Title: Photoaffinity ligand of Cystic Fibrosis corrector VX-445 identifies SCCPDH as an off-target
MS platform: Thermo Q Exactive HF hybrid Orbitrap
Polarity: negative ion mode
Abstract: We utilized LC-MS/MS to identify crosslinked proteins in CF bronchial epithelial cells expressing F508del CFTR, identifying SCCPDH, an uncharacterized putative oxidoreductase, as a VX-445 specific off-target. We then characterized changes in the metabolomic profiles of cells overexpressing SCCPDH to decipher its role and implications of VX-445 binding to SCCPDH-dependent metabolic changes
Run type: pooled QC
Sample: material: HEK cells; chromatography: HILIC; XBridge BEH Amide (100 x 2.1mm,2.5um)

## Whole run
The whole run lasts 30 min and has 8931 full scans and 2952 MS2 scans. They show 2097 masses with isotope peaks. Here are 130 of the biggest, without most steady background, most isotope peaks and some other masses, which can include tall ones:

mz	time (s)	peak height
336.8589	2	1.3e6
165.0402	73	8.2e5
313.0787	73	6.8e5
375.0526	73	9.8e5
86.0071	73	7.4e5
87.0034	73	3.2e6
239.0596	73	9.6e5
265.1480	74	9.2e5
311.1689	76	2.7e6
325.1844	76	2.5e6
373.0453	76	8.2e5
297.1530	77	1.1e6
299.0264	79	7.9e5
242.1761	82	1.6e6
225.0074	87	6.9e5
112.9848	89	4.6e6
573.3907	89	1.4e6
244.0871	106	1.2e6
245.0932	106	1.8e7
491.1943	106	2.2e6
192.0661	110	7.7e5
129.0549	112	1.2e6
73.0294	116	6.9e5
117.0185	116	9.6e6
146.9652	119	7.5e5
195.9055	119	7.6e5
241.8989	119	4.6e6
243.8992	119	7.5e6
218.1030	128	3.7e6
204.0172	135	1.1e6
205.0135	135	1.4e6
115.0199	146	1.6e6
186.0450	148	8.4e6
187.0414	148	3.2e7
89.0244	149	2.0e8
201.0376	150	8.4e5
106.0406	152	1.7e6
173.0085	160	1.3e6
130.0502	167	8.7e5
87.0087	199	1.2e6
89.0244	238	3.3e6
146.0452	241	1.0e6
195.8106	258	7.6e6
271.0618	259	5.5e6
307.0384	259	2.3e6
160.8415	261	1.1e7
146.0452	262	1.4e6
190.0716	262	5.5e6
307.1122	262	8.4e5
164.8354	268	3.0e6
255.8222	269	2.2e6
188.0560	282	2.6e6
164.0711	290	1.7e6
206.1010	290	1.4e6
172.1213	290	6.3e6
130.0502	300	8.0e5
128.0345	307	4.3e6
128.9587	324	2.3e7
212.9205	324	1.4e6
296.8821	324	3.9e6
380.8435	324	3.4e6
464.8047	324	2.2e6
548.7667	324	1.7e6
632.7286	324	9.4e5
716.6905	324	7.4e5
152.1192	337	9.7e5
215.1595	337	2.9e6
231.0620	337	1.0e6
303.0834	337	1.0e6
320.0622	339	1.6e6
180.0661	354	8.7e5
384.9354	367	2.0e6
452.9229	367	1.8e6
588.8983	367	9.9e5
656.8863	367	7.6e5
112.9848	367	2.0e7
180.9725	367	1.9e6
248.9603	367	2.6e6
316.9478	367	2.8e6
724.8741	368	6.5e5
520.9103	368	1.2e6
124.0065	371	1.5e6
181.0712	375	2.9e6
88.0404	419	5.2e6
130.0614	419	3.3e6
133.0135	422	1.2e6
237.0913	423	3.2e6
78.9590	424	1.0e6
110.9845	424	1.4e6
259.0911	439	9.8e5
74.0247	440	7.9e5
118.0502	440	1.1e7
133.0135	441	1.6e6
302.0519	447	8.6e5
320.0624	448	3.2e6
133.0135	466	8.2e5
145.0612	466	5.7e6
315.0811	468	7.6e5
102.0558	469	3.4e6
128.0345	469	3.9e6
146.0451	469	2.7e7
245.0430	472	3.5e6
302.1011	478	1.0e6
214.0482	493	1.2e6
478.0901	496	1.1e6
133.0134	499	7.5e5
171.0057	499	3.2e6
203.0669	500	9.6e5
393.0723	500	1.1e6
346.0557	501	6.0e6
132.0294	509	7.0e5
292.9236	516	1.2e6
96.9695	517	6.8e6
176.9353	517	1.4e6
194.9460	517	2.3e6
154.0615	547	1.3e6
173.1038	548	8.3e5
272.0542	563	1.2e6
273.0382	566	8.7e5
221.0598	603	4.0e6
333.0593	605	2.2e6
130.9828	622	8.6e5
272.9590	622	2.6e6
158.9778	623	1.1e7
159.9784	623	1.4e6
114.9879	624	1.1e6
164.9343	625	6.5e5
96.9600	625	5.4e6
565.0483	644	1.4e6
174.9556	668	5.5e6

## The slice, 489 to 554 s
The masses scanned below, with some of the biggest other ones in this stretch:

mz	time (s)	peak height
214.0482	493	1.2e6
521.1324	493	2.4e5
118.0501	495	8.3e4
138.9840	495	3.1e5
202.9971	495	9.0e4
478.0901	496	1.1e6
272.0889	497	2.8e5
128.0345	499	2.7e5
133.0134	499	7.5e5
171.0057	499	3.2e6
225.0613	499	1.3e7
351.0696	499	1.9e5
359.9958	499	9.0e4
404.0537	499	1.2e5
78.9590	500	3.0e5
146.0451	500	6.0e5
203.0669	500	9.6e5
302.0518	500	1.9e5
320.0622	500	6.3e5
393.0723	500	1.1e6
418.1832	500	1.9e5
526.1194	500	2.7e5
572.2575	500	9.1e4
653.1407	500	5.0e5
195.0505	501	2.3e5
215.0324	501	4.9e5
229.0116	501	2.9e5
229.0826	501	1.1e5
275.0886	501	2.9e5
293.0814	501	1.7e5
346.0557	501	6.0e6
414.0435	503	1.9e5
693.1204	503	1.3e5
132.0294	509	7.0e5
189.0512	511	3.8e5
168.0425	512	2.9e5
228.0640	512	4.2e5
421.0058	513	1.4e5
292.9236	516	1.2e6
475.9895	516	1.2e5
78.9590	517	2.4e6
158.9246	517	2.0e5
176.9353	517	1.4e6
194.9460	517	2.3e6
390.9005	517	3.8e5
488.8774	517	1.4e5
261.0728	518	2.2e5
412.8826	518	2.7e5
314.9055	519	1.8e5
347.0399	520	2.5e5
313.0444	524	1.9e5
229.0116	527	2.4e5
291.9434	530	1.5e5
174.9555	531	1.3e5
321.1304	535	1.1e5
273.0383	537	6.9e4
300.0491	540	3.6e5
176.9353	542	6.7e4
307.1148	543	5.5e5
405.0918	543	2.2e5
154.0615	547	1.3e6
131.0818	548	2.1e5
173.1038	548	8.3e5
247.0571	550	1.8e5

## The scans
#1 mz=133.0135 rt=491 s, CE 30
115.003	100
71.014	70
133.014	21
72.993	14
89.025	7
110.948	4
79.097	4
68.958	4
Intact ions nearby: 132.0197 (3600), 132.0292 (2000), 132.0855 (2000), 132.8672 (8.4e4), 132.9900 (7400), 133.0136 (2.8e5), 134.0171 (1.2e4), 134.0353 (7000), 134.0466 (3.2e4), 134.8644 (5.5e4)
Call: The ion is C4H5O5-.
Annotated peaks:
  133.014 precursor
  115.003 C4H3O4- loss of H2O
  89.025 C3H5O3- loss of CO2
  72.993 C2HO3- loss of C2H4O2
  71.014 C3H3O2- loss of CH2O3

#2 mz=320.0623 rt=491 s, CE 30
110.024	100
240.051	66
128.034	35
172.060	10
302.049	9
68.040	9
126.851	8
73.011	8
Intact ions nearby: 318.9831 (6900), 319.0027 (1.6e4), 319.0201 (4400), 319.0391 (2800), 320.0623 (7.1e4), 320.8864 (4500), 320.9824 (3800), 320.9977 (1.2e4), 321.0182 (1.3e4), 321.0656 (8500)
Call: Ion C11H14NO10-, likely [M-H]- of C11H15NO10; structure open.
Annotated peaks:
  302.049 C11H12NO9- loss of H2O
  240.051 C10H10NO6- loss of CH4O4
  172.060 C7H10NO4- loss of C4H4O6
  128.034 C5H6NO3- loss of C6H8O7
  110.024 C5H4NO2-
Candidates for C11H15NO10 [M-H]-, with the chance of each:
  47% O=C(O)CCC(NC(=O)CC(O)(CC(=O)O)C(=O)O)C(=O)O
  30% O=C(O)CCC(NC(=O)C(O)(CC(=O)O)CC(=O)O)C(=O)O
  23% other

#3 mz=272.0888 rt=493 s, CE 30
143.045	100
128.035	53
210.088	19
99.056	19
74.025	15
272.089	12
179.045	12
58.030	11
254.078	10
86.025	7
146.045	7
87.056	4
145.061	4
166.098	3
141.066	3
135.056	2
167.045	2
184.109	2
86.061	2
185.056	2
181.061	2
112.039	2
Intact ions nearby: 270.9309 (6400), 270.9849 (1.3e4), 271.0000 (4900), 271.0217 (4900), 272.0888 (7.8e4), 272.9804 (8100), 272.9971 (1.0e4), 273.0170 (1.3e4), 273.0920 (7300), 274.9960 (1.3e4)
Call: The ion is C10H14N3O6-. Class: Carboxylic acids and derivatives.
Annotated peaks:
  272.089 precursor
  254.078 C10H12N3O5- loss of H2O
  210.088 C9H12N3O3- loss of CH2O3
  179.045 C8H7N2O3- loss of C2H7NO3
  146.045 C5H8NO4- loss of C5H6N2O2
  143.045 C5H7N2O3- loss of C5H7NO3
  128.035 C5H6NO3- loss of C5H8N2O3
  99.056 C4H7N2O- loss of C6H7NO5
  87.056 C3H7N2O- loss of C7H7NO5
  86.025 C3H4NO2- loss of C7H10N2O4
  74.025 C2H4NO2- loss of C8H10N2O4
  58.030 C2H4NO-

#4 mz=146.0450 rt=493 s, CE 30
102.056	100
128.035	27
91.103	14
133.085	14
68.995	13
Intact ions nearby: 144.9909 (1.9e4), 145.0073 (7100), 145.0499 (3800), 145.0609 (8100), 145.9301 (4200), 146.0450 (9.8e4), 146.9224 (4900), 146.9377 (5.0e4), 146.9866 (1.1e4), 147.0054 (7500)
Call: Ion C5H8NO4-, likely [M-H]- of C5H9NO4; structure open.
Annotated peaks:
  128.035 C5H6NO3- loss of H2O
  102.056 C4H8NO2- loss of CO2
Candidates for C5H9NO4 [M-H]-, with the chance of each:
  44% glutamic acid, NC(CCC(=O)O)C(=O)O
  3% threo-beta-Methylaspartic acid, CC(C(=O)O)C(N)C(=O)O
  53% other

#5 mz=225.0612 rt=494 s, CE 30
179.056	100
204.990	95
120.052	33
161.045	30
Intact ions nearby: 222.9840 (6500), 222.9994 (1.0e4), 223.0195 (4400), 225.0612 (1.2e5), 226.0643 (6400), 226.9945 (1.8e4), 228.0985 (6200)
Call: The ion is C7H13O8-.
Annotated peaks:
  179.056 C6H11O6- loss of CH2O2
  161.045 C6H9O5- loss of CH2O2 + H2O

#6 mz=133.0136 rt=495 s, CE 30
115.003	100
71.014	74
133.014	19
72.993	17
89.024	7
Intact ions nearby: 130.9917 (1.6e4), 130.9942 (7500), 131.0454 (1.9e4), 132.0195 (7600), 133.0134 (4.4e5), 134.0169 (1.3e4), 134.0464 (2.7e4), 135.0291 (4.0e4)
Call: The ion is C4H5O5-.
Annotated peaks:
  133.014 precursor
  115.003 C4H3O4- loss of H2O
  89.024 C3H5O3- loss of CO2
  72.993 C2HO3- loss of C2H4O2
  71.014 C3H3O2- loss of CH2O3

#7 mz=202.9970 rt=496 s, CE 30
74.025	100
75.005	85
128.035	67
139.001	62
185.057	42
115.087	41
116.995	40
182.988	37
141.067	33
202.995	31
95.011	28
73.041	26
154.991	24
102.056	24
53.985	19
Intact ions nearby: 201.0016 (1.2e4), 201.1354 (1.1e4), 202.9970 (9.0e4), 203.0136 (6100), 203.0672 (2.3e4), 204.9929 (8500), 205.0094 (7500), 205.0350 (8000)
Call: Mass differences fit C3H2O3 to 116.995.

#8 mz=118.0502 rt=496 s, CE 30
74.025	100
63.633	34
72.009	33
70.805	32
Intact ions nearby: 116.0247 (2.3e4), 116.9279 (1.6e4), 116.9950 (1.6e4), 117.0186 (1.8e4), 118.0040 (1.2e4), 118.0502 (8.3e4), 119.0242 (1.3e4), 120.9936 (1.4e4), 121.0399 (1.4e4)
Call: C4H9NO3, seen as [M-H]-; assigned to threonine, CC(O)C(N)C(=O)O.
Annotated peaks:
  74.025 C2H4NO2- glycinate
  72.009 C2H2NO2- loss of C2H6O
Candidates for C4H9NO3 [M-H]-, with the chance of each:
  93% threonine, CC(O)C(N)C(=O)O
  7% other

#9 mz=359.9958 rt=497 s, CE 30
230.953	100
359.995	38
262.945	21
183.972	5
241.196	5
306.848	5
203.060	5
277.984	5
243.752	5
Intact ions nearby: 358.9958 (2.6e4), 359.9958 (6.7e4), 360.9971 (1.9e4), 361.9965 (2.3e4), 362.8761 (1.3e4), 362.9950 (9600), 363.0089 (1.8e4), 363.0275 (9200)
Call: Reads as inorganic or metal-containing ion.

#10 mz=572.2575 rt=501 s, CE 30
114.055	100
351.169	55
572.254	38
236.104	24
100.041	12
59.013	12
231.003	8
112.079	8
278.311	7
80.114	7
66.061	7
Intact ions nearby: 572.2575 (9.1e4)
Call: Ranked ion formulas (unconfirmed): C27H43NO10P-, score 0.10.

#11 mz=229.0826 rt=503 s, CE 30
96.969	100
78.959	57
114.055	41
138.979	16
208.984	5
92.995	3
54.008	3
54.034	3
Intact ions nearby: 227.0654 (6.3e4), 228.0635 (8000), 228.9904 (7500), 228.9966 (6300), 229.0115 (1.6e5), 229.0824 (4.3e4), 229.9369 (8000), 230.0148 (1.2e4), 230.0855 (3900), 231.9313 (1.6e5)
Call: Tentative composition C9H13N2O5-. Much of the strong signal is not assigned to this ion. The spectrum may be mixed.

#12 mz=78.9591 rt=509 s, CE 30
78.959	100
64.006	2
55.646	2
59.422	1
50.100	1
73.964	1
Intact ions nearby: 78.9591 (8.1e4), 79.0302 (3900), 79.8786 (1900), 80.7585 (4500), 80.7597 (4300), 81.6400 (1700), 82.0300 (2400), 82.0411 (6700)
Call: Tentative composition O3P-. May be an in-source fragment.

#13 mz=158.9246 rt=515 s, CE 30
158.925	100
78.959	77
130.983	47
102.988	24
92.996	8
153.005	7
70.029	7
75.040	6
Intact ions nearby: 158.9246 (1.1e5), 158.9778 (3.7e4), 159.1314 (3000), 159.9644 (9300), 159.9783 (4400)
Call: Reads as inorganic or metal-containing ion.

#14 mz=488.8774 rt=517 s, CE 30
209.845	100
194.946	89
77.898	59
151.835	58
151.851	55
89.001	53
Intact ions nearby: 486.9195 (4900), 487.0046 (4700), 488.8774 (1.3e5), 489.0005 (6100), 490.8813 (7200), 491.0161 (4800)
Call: Reads as inorganic or metal-containing ion.

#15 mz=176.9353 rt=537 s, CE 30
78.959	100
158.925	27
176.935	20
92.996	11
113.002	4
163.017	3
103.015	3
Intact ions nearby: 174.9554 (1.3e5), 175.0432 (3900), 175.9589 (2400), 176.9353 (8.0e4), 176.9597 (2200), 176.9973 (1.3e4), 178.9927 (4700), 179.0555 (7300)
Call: Reads as inorganic or metal-containing ion.

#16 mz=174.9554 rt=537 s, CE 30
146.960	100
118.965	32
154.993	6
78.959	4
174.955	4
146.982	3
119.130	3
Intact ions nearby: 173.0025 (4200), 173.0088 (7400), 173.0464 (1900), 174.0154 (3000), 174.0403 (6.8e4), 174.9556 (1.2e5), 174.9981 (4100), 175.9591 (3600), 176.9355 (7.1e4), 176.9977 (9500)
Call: Reads as inorganic or metal-containing ion.

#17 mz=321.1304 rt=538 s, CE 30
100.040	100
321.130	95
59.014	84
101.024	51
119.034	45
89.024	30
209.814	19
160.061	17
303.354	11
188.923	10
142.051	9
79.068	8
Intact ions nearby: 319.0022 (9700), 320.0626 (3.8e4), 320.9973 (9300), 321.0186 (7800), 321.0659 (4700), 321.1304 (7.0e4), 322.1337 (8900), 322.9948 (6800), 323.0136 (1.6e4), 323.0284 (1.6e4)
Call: Ranked ion formulas (unconfirmed): C12H21N2O8-, score 0.62. If right, neutral C12H22N2O8, [M-H]-. If C12H21N2O8-: assigned product ions: 160.061 C6H10NO4-, 142.051 C6H8NO3-, 119.034 C4H7O4-, 101.024 C4H5O3-, 100.040 C4H6NO2-, 89.024 C3H5O3-, 59.014 C2H3O2-.

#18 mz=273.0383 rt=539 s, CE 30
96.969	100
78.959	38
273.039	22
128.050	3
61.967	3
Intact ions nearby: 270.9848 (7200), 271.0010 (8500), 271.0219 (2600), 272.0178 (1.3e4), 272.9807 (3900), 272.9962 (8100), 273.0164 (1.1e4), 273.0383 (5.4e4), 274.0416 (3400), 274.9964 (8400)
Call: Ion C7H14O9P-, likely [M-H]- of C7H15O9P; structure open.
Annotated peaks:
  273.039 precursor
  96.969 H2O4P- loss of C7H12O5
  78.959 O3P- loss of C7H14O6
Candidates for C7H15O9P [M-H]-, with the chance of each:
  23% COCC(O)C1OC(OP(=O)(O)O)C(O)C1O
  7% O=P(O)(O)OC1CC(O)C(O)C(C(O)CO)O1
  6% Heptulose-2-Phosphate, CC1(OP(=O)(O)O)OC(CO)C(O)C(O)C1O
  64% other

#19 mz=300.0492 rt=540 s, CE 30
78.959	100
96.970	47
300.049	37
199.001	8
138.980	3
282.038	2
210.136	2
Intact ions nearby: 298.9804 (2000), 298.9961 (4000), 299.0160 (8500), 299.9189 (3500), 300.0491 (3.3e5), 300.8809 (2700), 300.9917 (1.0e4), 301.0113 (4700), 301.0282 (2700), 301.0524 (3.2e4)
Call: Tentatively N-Acetyl-D-Glucosamine 6-Phosphate, CC(=O)NC1C(O)OC(COP(=O)(O)O)C(O)C1O (C8H16NO9P, [M-H]-).
Annotated peaks:
  300.049 precursor
  199.001 C4H8O7P- loss of C4H7NO2
  96.970 H2O4P-
  78.959 O3P-
Candidates for C8H16NO9P [M-H]-, with the chance of each:
  61% N-Acetyl-D-Glucosamine 6-Phosphate, CC(=O)NC1C(O)OC(COP(=O)(O)O)C(O)C1O
  7% CC(=O)NC(C=O)C(O)C(O)C(O)COP(=O)(O)O
  32% other

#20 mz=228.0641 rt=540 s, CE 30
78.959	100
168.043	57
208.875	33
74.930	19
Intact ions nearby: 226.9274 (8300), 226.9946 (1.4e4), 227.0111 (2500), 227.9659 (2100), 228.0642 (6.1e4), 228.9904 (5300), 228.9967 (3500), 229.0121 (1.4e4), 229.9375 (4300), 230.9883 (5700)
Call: Tentative composition C6H15NO6P-.
Annotated peaks:
  168.043 C4H11NO4P- loss of C2H4O2
  78.959 O3P- loss of C6H15NO3

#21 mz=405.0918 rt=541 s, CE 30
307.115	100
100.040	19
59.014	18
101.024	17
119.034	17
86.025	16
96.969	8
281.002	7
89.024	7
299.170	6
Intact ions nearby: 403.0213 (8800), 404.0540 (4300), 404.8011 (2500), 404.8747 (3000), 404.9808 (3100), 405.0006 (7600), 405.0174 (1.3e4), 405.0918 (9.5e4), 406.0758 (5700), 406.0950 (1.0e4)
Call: Mass differences fit H3PO4 to 307.115.

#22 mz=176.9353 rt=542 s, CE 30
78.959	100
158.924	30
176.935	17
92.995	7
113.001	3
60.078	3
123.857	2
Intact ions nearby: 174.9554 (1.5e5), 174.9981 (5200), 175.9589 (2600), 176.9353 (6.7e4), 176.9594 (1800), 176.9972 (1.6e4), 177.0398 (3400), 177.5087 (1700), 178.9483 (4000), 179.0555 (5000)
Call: Reads as inorganic or metal-containing ion.

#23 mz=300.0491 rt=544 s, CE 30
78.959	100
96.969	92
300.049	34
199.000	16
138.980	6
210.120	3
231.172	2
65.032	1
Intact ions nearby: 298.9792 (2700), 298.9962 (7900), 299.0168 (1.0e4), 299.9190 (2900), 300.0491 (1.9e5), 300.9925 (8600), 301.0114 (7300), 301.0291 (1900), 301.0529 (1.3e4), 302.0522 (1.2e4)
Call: Tentatively N-Acetyl-D-Glucosamine 6-Phosphate, CC(=O)NC1C(O)OC(COP(=O)(O)O)C(O)C1O (C8H16NO9P, [M-H]-). Class: Organooxygen compounds.
Annotated peaks:
  300.049 precursor
  199.000 C4H8O7P- loss of C4H7NO2
  138.980 C2H4O5P- loss of C6H11NO4
  96.969 H2O4P-
  78.959 O3P-
Candidates for C8H16NO9P [M-H]-, with the chance of each:
  61% N-Acetyl-D-Glucosamine 6-Phosphate, CC(=O)NC1C(O)OC(COP(=O)(O)O)C(O)C1O
  7% CC(=O)NC(C=O)C(O)C(O)C(O)COP(=O)(O)O
  32% other

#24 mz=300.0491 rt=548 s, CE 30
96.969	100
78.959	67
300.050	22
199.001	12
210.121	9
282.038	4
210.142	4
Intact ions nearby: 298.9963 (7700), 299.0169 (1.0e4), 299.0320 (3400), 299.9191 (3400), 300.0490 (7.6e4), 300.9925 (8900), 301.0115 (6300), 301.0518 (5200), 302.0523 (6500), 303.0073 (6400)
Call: Tentatively N-Acetyl-D-Glucosamine 6-Phosphate, CC(=O)NC1C(O)OC(COP(=O)(O)O)C(O)C1O (C8H16NO9P, [M-H]-). Class: Organooxygen compounds.
Annotated peaks:
  300.050 precursor
  282.038 C8H13NO8P- loss of H2O
  199.001 C4H8O7P- loss of C4H7NO2
  96.969 H2O4P-
  78.959 O3P-
Candidates for C8H16NO9P [M-H]-, with the chance of each:
  60% N-Acetyl-D-Glucosamine 6-Phosphate, CC(=O)NC1C(O)OC(COP(=O)(O)O)C(O)C1O
  7% CC(=O)NC(C=O)C(O)C(O)C(O)COP(=O)(O)O
  33% other

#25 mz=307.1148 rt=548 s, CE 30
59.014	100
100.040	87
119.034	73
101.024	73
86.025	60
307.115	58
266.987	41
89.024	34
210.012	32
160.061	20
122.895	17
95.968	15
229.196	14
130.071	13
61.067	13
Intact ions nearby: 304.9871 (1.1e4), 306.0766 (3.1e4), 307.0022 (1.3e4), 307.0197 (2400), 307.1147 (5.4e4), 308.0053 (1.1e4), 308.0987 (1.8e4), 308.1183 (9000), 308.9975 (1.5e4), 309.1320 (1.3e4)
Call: Ion C11H19N2O8-, likely [M-H]- of C11H20N2O8; structure open.
Annotated peaks:
  307.115 precursor
  160.061 C6H10NO4- loss of C5H9NO4
  119.034 C4H7O4- loss of C7H12N2O4
  101.024 C4H5O3-
  100.040 C4H6NO2-
  89.024 C3H5O3-
  86.025 C3H4NO2-
  61.067 C3H9O-
  59.014 C2H3O2-
Candidates for C11H20N2O8 [M-H]-, with the chance of each:
  25% Tn Antigen, CC(=O)NC1C(OCC(N)C(=O)O)OC(CO)C(O)C1O
  75% other

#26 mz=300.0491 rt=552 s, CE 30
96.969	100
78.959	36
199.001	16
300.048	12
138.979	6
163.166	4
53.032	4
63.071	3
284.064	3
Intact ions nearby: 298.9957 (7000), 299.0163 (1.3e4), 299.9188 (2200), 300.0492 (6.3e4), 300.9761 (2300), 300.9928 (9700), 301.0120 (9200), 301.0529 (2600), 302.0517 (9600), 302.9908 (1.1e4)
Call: Tentatively N-Acetyl-D-Glucosamine 6-Phosphate, CC(=O)NC1C(O)OC(COP(=O)(O)O)C(O)C1O (C8H16NO9P, [M-H]-).
Annotated peaks:
  300.048 precursor
  199.001 C4H8O7P- loss of C4H7NO2
  138.979 C2H4O5P- loss of C6H11NO4
  96.969 H2O4P-
  78.959 O3P-
Candidates for C8H16NO9P [M-H]-, with the chance of each:
  60% N-Acetyl-D-Glucosamine 6-Phosphate, CC(=O)NC1C(O)OC(COP(=O)(O)O)C(O)C1O
  7% CC(=O)NC(C=O)C(O)C(O)C(O)COP(=O)(O)O
  33% other

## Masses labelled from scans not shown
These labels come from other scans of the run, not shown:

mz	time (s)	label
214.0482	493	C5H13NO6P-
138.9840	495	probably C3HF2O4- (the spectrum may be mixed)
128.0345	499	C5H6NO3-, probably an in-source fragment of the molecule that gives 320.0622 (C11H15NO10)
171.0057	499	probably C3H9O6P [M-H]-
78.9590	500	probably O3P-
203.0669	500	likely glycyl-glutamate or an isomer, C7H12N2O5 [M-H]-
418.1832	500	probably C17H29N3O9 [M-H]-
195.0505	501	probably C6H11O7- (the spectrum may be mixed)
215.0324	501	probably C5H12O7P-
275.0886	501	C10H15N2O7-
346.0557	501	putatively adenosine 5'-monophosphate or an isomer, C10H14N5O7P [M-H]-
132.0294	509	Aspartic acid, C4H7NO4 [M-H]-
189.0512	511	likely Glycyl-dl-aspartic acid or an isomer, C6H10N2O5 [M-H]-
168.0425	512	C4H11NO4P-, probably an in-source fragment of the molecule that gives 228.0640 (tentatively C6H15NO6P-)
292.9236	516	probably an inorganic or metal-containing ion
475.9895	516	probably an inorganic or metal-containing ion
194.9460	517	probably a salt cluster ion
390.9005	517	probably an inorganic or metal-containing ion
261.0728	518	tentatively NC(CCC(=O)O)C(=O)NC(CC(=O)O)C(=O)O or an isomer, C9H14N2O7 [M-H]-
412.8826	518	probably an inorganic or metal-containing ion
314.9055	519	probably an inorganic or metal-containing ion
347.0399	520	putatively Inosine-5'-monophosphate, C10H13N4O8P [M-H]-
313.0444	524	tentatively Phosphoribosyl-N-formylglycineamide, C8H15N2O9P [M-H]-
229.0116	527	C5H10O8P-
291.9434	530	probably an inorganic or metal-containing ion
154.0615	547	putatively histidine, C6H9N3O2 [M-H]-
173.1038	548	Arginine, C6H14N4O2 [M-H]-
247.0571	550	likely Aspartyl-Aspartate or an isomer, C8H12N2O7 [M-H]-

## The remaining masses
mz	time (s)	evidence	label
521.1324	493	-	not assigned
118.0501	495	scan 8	threonine, C4H9NO3 [M-H]-
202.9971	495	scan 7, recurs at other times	not assigned (perhaps background, or a peak's tail)
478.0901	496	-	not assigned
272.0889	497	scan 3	C10H14N3O6-
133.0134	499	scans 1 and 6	C4H5O5-
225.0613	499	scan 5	C7H13O8-
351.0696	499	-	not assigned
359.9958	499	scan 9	probably an inorganic or metal-containing ion
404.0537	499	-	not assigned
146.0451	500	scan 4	probably C5H9NO4 [M-H]-
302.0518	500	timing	probably [M-H-H2O]- of the molecule that gives 320.0622 (C11H15NO10)
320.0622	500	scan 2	probably C11H15NO10 [M-H]-
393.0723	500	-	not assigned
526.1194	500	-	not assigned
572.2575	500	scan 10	not assigned
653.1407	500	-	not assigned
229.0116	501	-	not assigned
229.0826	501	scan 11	tentatively C9H13N2O5- (the spectrum may be mixed)
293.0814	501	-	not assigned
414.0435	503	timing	probably [M-H+HCOONa]- of the molecule that gives 346.0557 (putatively adenosine 5'-monophosphate or an isomer)
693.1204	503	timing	probably [2M-H]- of the molecule that gives 346.0557 (putatively adenosine 5'-monophosphate or an isomer)
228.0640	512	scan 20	tentatively C6H15NO6P-
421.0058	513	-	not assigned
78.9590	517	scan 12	tentatively O3P-
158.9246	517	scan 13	probably an inorganic or metal-containing ion
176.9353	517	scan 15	probably an inorganic or metal-containing ion
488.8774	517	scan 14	probably an inorganic or metal-containing ion
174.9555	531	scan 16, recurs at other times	probably an inorganic or metal-containing ion (perhaps background, or a peak's tail)
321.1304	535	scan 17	not assigned
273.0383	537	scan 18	probably C7H15O9P [M-H]-
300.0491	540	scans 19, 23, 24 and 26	tentatively N-Acetyl-D-Glucosamine 6-Phosphate, C8H16NO9P [M-H]-
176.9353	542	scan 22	probably an inorganic or metal-containing ion
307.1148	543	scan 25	probably C11H20N2O8 [M-H]-
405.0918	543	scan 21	not assigned
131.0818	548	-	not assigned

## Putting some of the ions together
- At 500 s, 3 masses probably come from one molecule, C11H15NO10: 320.0622 [M-H]-, 302.0518 [M-H-H2O]- and 128.0345 fragment.
- At 501 s, 3 masses probably come from one molecule, putatively adenosine 5'-monophosphate or an isomer (C10H14N5O7P): 346.0557 [M-H]-, 414.0435 [M-H+HCOONa]- and 693.1204 [2M-H]-.